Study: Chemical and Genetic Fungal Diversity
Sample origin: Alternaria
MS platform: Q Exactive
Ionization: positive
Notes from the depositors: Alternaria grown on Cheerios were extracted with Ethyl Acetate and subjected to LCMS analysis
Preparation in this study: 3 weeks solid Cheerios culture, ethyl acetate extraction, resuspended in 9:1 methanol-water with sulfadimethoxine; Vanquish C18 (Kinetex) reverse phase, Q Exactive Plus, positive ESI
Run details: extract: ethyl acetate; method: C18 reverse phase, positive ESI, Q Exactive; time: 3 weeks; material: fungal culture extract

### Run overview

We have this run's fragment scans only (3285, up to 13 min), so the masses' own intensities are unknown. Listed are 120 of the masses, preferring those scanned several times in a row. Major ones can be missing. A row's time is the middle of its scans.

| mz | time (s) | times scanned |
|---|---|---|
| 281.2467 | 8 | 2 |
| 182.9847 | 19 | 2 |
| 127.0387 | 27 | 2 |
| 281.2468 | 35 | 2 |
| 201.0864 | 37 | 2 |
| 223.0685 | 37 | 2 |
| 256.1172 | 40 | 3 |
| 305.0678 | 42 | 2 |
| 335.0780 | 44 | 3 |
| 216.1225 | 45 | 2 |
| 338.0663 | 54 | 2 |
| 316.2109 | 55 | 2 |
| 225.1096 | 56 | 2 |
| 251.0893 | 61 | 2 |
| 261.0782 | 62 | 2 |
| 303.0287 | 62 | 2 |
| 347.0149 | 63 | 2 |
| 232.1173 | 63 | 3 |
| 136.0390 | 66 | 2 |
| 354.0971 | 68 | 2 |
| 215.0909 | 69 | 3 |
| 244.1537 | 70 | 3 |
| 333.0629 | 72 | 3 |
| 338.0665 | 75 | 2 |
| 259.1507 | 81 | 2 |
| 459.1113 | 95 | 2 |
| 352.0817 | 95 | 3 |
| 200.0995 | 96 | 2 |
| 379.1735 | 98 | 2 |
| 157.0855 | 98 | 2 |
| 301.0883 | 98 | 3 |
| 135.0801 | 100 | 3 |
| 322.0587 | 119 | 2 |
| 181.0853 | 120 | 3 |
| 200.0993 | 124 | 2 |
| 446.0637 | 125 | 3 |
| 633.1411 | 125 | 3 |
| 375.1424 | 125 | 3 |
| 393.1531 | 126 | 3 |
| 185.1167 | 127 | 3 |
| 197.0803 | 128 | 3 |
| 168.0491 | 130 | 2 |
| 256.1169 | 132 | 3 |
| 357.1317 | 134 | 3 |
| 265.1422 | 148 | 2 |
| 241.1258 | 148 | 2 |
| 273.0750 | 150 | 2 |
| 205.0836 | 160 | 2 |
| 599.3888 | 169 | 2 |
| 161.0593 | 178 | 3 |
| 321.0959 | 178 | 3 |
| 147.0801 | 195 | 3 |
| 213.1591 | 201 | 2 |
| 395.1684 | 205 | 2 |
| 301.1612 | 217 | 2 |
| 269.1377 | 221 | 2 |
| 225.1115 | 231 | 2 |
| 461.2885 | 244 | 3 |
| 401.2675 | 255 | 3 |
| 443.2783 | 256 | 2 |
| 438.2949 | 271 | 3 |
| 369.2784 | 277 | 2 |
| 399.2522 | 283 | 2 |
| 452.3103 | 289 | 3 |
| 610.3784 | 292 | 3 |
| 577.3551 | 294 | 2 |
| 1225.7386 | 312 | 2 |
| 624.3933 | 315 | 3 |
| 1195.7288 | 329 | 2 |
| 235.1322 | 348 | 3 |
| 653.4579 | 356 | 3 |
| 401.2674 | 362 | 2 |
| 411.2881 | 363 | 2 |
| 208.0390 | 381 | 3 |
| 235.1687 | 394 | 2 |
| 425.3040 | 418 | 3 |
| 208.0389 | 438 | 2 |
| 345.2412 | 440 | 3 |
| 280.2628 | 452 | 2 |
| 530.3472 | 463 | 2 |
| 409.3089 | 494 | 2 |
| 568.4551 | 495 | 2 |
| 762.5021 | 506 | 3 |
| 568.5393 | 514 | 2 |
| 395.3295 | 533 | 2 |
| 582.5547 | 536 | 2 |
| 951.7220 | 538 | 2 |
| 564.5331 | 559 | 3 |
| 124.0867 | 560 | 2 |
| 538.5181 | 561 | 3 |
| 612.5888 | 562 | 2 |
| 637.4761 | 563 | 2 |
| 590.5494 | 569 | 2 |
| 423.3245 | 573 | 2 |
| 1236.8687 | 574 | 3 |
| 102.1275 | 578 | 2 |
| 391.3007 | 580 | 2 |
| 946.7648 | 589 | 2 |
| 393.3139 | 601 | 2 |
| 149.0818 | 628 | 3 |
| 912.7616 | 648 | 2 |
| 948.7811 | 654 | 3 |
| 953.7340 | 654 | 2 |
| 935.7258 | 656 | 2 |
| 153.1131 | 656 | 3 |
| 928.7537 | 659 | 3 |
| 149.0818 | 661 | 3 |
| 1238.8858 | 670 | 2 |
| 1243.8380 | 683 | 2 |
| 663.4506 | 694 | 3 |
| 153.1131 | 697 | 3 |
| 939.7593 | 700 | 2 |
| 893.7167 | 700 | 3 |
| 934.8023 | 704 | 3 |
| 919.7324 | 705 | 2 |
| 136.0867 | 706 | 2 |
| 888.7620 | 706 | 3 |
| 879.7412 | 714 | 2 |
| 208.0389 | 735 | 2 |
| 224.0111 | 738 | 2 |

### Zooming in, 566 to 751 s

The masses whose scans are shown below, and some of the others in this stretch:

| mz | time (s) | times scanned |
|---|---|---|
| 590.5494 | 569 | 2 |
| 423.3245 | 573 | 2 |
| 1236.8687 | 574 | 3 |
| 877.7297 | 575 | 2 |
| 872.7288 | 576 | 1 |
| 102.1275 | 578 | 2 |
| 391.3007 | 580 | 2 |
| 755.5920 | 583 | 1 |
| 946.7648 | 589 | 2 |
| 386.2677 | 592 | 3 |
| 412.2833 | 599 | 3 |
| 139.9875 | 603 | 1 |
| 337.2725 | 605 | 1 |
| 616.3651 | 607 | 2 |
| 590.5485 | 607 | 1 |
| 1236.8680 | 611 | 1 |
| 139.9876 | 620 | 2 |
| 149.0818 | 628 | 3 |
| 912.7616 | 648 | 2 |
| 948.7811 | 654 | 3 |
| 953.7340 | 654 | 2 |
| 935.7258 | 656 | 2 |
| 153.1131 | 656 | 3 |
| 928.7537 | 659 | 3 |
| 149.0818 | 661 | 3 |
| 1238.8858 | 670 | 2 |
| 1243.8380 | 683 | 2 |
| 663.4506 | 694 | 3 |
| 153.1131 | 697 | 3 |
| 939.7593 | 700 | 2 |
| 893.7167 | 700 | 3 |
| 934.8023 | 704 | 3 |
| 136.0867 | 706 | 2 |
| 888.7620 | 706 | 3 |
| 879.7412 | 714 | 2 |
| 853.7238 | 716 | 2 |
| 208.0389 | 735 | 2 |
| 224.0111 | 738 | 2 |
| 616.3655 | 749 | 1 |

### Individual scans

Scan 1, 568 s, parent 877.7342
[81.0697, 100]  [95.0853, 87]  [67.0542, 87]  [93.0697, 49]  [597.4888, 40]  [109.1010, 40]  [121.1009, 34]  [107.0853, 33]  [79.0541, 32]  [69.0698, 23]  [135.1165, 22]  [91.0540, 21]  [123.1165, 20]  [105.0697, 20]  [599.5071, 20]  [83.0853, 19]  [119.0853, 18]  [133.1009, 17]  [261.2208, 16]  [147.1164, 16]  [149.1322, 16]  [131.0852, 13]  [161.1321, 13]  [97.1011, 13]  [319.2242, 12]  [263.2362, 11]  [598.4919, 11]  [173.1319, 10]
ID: By mass alone: 173.1319 C13H17+, 161.1321 C12H17+, 149.1322 C11H17+, 147.1164 C11H15+, 135.1165 C10H15+, 133.1009 C10H13+, 131.0852 C10H11+, 123.1165 C9H15+, 121.1009 C9H13+, 119.0853 C9H11+, 109.1010 C8H13+, 107.0853 C8H11+, 105.0697 C8H9+, 97.1011 C7H13+, 95.0853 C7H11+, 93.0697 C7H9+, 91.0540 C7H7+, 83.0853 C6H11+, 81.0697 C6H9+, 79.0541 C6H7+, 69.0698 C5H9+, 67.0542 C5H7+. Often a marker: 91.0540 (benzyl or tropylium); isomers are possible.

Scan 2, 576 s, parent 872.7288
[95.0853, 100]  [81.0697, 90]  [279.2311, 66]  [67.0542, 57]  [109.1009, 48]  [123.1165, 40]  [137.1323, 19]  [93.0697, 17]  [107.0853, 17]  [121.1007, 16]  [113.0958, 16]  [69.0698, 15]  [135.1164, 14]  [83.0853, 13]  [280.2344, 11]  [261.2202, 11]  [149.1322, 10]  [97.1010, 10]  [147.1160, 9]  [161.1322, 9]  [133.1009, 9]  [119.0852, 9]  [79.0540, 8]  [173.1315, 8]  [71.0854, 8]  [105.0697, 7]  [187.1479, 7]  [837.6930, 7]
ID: By mass alone: 173.1315 C13H17+, 161.1322 C12H17+, 149.1322 C11H17+, 147.1160 C11H15+, 137.1323 C10H17+, 135.1164 C10H15+, 133.1009 C10H13+, 123.1165 C9H15+, 121.1007 C9H13+, 119.0852 C9H11+, 113.0958 C7H13O+, 109.1009 C8H13+, 107.0853 C8H11+, 105.0697 C8H9+, 97.1010 C7H13+, 95.0853 C7H11+, 93.0697 C7H9+, 83.0853 C6H11+, 81.0697 C6H9+, 79.0540 C6H7+, 71.0854 C5H11+, 69.0698 C5H9+, 67.0542 C5H7+. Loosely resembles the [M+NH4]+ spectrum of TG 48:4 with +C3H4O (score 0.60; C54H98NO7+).

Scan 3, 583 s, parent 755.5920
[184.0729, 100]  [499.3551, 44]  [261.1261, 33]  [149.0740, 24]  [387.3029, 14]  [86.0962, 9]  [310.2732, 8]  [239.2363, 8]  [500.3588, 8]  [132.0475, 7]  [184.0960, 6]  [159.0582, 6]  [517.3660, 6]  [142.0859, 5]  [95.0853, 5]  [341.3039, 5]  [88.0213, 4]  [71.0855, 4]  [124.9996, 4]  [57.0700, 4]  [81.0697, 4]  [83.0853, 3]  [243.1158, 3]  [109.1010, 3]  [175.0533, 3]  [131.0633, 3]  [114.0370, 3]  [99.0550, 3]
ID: By mass alone: 142.0859 C7H12NO2+, 95.0853 C7H11+, 86.0962 C5H12N+.

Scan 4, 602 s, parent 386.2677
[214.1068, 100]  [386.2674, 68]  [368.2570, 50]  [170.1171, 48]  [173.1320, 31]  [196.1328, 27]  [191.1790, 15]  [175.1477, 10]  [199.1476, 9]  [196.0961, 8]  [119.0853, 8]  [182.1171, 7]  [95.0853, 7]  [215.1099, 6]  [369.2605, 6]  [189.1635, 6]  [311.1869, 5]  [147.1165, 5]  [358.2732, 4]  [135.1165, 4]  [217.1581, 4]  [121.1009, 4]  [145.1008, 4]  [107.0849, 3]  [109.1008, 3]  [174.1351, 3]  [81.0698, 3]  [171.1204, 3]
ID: Likely formula C24H35NO3 ([M+H]+, ion C24H36NO3+). (p = 0.92).
Annotated peaks:
  m/z 386.2674 C24H36NO3+ (precursor)
  m/z 368.2570 C24H34NO2+
  m/z 358.2732 C23H36NO2+
  m/z 199.1476 C15H19+
  m/z 196.1328 C11H18NO2+
  m/z 196.0961 C10H14NO3+
  m/z 191.1790 C14H23+
  m/z 189.1635 C14H21+
  m/z 182.1171 C10H16NO2+
  m/z 175.1477 C13H19+
  m/z 173.1320 C13H17+
  m/z 170.1171 C9H16NO2+
  m/z 147.1165 C11H15+
  m/z 119.0853 C9H11+
  m/z 95.0853 C7H11+

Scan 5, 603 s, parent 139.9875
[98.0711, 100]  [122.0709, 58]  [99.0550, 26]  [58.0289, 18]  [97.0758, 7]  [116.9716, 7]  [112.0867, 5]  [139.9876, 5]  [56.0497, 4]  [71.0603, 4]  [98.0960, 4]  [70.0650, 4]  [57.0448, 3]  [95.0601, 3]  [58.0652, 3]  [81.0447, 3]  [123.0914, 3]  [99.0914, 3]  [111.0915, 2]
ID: No confident match or formula.

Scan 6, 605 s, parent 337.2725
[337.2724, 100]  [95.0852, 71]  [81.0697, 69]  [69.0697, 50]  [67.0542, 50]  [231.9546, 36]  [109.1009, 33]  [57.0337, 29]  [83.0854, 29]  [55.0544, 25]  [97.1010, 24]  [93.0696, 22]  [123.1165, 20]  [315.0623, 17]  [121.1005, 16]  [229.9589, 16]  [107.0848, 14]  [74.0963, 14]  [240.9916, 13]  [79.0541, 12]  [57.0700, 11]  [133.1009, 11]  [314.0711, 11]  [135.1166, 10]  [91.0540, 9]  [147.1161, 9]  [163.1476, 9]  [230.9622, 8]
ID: A weak lead: MG 18:2, C21H38O4, [M+H-H2O]+. (p = 0.69).
Annotated peaks:
  m/z 337.2724 C21H37O3+ (precursor)
  m/z 163.1476 C12H19+
  m/z 147.1161 C11H15+
  m/z 135.1166 C10H15+
  m/z 133.1009 C10H13+
  m/z 123.1165 C9H15+
  m/z 121.1005 C9H13+
  m/z 109.1009 C8H13+
  m/z 107.0848 C8H11+
  m/z 97.1010 C7H13+
  m/z 95.0852 C7H11+
  m/z 93.0696 C7H9+
  m/z 91.0540 C7H7+
  m/z 83.0854 C6H11+
  m/z 81.0697 C6H9+
  m/z 79.0541 C6H7+
  m/z 69.0697 C5H9+
  m/z 67.0542 C5H7+
  m/z 57.0700 C4H9+
  m/z 57.0337 C3H5O+
  m/z 55.0544 C4H7+

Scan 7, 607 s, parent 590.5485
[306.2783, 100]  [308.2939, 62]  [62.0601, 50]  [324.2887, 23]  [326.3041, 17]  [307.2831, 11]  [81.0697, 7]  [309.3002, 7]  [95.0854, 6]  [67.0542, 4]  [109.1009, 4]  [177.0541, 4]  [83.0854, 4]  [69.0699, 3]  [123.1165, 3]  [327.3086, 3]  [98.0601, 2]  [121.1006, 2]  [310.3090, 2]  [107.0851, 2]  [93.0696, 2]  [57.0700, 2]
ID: Likely formula C38H71NO3 ([M+H]+, ion C38H72NO3+). (p = 0.85).
Annotated peaks:
  m/z 326.3041 C20H40NO2+
  m/z 324.2887 C20H38NO2+
  m/z 308.2939 C20H38NO+
  m/z 306.2783 C20H36NO+
  m/z 95.0854 C7H11+
  m/z 81.0697 C6H9+
  m/z 67.0542 C5H7+
  m/z 62.0601 C2H8NO+

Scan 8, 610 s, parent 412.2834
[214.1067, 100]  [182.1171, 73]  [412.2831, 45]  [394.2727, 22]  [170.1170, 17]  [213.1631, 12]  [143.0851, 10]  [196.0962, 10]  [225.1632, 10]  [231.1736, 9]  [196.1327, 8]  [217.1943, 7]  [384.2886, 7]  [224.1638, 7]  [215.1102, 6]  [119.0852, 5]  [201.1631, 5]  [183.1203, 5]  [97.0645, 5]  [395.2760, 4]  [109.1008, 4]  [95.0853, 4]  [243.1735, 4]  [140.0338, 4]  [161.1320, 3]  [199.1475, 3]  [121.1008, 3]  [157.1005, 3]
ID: Composition C26H38NO3+; not identified further. (p = 0.99). Likely class: Prenol lipids.
Annotated peaks:
  m/z 412.2831 C26H38NO3+ (precursor)
  m/z 394.2727 C26H36NO2+
  m/z 384.2886 C25H38NO2+
  m/z 231.1736 C16H23O+
  m/z 225.1632 C17H21+
  m/z 224.1638 C13H22NO2+
  m/z 217.1943 C16H25+
  m/z 213.1631 C16H21+
  m/z 201.1631 C15H21+
  m/z 196.1327 C11H18NO2+
  m/z 196.0962 C10H14NO3+
  m/z 182.1171 C10H16NO2+
  m/z 170.1170 C9H16NO2+
  m/z 143.0851 C11H11+
  m/z 119.0852 C9H11+
  m/z 109.1008 C8H13+
  m/z 97.0645 C6H9O+
  m/z 95.0853 C7H11+

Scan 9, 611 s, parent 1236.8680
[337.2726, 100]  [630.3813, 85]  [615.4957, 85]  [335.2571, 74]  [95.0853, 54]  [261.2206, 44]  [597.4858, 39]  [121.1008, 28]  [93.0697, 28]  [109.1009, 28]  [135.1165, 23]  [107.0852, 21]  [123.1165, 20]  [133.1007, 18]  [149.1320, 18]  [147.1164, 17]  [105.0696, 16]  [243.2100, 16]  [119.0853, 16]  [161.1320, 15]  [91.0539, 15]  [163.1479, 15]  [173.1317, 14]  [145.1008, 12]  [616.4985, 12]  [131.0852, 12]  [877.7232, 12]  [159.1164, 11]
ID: By mass alone: 173.1317 C13H17+, 163.1479 C12H19+, 161.1320 C12H17+, 159.1164 C12H15+, 149.1320 C11H17+, 147.1164 C11H15+, 145.1008 C11H13+, 135.1165 C10H15+, 133.1007 C10H13+, 131.0852 C10H11+, 123.1165 C9H15+, 121.1008 C9H13+, 119.0853 C9H11+, 109.1009 C8H13+, 107.0852 C8H11+, 105.0696 C8H9+, 95.0853 C7H11+, 93.0697 C7H9+, 91.0539 C7H7+.

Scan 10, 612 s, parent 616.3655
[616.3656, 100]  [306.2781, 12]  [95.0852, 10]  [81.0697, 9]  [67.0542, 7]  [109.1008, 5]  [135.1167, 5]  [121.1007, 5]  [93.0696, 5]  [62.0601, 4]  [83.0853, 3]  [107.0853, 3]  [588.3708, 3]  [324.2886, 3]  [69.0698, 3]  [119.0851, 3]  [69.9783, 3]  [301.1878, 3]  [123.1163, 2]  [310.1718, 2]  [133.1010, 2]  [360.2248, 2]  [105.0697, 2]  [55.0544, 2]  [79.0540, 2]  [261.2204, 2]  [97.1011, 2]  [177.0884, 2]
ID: Likely formula C30H51N5O7 ([M+Na]+, ion C30H51N5NaO7+). This ion alone may not settle the call. (p = 0.81).
Annotated peaks:
  m/z 616.3656 C30H51N5NaO7+ (precursor)
  m/z 588.3708 C29H51N5NaO6+
  m/z 360.2248 C18H31N3NaO3+
  m/z 324.2886 C20H38NO2+
  m/z 306.2781 C20H36NO+
  m/z 301.1878 C16H26N2NaO2+
  m/z 261.2204 C18H29O+
  m/z 177.0884 C9H14NaO2+
  m/z 135.1167 C10H15+
  m/z 133.1010 C10H13+
  m/z 123.1163 C9H15+
  m/z 121.1007 C9H13+
  m/z 119.0851 C9H11+
  m/z 109.1008 C8H13+
  m/z 107.0853 C8H11+
  m/z 105.0697 C8H9+
  m/z 97.1011 C7H13+
  m/z 95.0852 C7H11+
  m/z 93.0696 C7H9+
  m/z 83.0853 C6H11+
  m/z 81.0697 C6H9+
  m/z 79.0540 C6H7+
  m/z 69.0698 C5H9+
  m/z 67.0542 C5H7+
  m/z 62.0601 C2H8NO+
  m/z 55.0544 C4H7+

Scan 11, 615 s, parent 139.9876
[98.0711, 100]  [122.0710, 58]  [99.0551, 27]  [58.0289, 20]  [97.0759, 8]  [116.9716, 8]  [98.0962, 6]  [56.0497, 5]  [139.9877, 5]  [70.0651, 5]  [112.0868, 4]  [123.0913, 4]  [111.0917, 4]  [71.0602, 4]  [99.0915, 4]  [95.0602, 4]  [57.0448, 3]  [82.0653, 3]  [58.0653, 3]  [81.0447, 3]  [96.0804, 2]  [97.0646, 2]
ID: No annotation.

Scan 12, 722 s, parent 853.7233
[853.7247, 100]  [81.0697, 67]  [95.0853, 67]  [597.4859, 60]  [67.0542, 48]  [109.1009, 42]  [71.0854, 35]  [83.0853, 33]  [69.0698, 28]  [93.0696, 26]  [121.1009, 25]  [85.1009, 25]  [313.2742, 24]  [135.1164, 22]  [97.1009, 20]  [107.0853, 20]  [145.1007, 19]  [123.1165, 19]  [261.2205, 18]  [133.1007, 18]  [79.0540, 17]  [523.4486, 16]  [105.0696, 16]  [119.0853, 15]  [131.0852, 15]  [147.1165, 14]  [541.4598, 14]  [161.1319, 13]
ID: Likely formula C53H98O6 ([M+Na]+, ion C53H98NaO6+). (p = 0.71). Likely class: Glycerolipids.
Annotated peaks:
  m/z 853.7247 C53H98NaO6+ (precursor)
  m/z 541.4598 C36H61O3+
  m/z 523.4486 C34H60NaO2+
  m/z 261.2205 C18H29O+
  m/z 161.1319 C12H17+
  m/z 147.1165 C11H15+
  m/z 145.1007 C11H13+
  m/z 135.1164 C10H15+
  m/z 133.1007 C10H13+
  m/z 131.0852 C10H11+
  m/z 123.1165 C9H15+
  m/z 121.1009 C9H13+
  m/z 119.0853 C9H11+
  m/z 109.1009 C8H13+
  m/z 107.0853 C8H11+
  m/z 105.0696 C8H9+
  m/z 97.1009 C7H13+
  m/z 95.0853 C7H11+
  m/z 93.0696 C7H9+
  m/z 85.1009 C6H13+
  m/z 83.0853 C6H11+
  m/z 81.0697 C6H9+
  m/z 79.0540 C6H7+
  m/z 71.0854 C5H11+
  m/z 69.0698 C5H9+
  m/z 67.0542 C5H7+

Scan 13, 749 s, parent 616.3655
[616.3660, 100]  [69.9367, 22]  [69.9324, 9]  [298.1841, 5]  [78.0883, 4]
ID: Composition C30H51N5NaO7+; not identified further. This ion alone may not settle the call.

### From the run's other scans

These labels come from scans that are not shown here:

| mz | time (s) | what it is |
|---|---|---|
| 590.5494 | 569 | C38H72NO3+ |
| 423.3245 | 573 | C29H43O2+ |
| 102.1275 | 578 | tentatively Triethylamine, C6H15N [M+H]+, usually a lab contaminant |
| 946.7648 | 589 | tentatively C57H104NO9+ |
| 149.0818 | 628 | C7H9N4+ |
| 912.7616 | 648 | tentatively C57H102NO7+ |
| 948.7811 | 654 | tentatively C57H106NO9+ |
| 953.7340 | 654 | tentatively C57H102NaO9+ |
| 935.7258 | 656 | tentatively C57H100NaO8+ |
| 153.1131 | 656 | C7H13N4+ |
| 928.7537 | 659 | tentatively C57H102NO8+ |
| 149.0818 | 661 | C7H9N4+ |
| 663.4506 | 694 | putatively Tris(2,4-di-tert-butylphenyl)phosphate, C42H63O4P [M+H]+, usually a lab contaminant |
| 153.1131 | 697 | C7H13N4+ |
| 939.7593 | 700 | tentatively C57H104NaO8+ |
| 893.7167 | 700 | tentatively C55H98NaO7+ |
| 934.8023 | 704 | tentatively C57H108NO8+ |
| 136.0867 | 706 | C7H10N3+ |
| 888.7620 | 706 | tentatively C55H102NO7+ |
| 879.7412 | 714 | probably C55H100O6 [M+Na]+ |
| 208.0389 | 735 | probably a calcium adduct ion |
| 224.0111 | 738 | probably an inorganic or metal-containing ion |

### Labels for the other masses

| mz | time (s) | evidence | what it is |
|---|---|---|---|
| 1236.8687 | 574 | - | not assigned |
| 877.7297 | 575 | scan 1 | not assigned |
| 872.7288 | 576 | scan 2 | not assigned |
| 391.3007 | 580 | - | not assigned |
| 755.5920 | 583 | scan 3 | not assigned |
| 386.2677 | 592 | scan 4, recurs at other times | probably C24H35NO3 [M+H]+ (perhaps background, or a peak's tail) |
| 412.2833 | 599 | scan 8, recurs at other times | C26H38NO3+ (perhaps background, or a peak's tail) |
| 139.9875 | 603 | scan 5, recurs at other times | not assigned (perhaps background, or a peak's tail) |
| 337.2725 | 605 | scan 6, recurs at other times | tentatively MG 18:2, C21H38O4 [M+H-H2O]+ (perhaps background, or a peak's tail) |
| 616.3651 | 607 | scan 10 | probably C30H51N5O7 [M+Na]+ |
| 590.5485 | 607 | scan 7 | probably C38H71NO3 [M+H]+ |
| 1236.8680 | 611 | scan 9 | not assigned |
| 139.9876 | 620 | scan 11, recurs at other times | not assigned (perhaps background, or a peak's tail) |
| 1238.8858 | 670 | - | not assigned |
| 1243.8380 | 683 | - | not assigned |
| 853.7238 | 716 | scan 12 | probably C53H98O6 [M+Na]+ |
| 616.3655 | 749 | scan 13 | probably C30H51N5NaO7+ |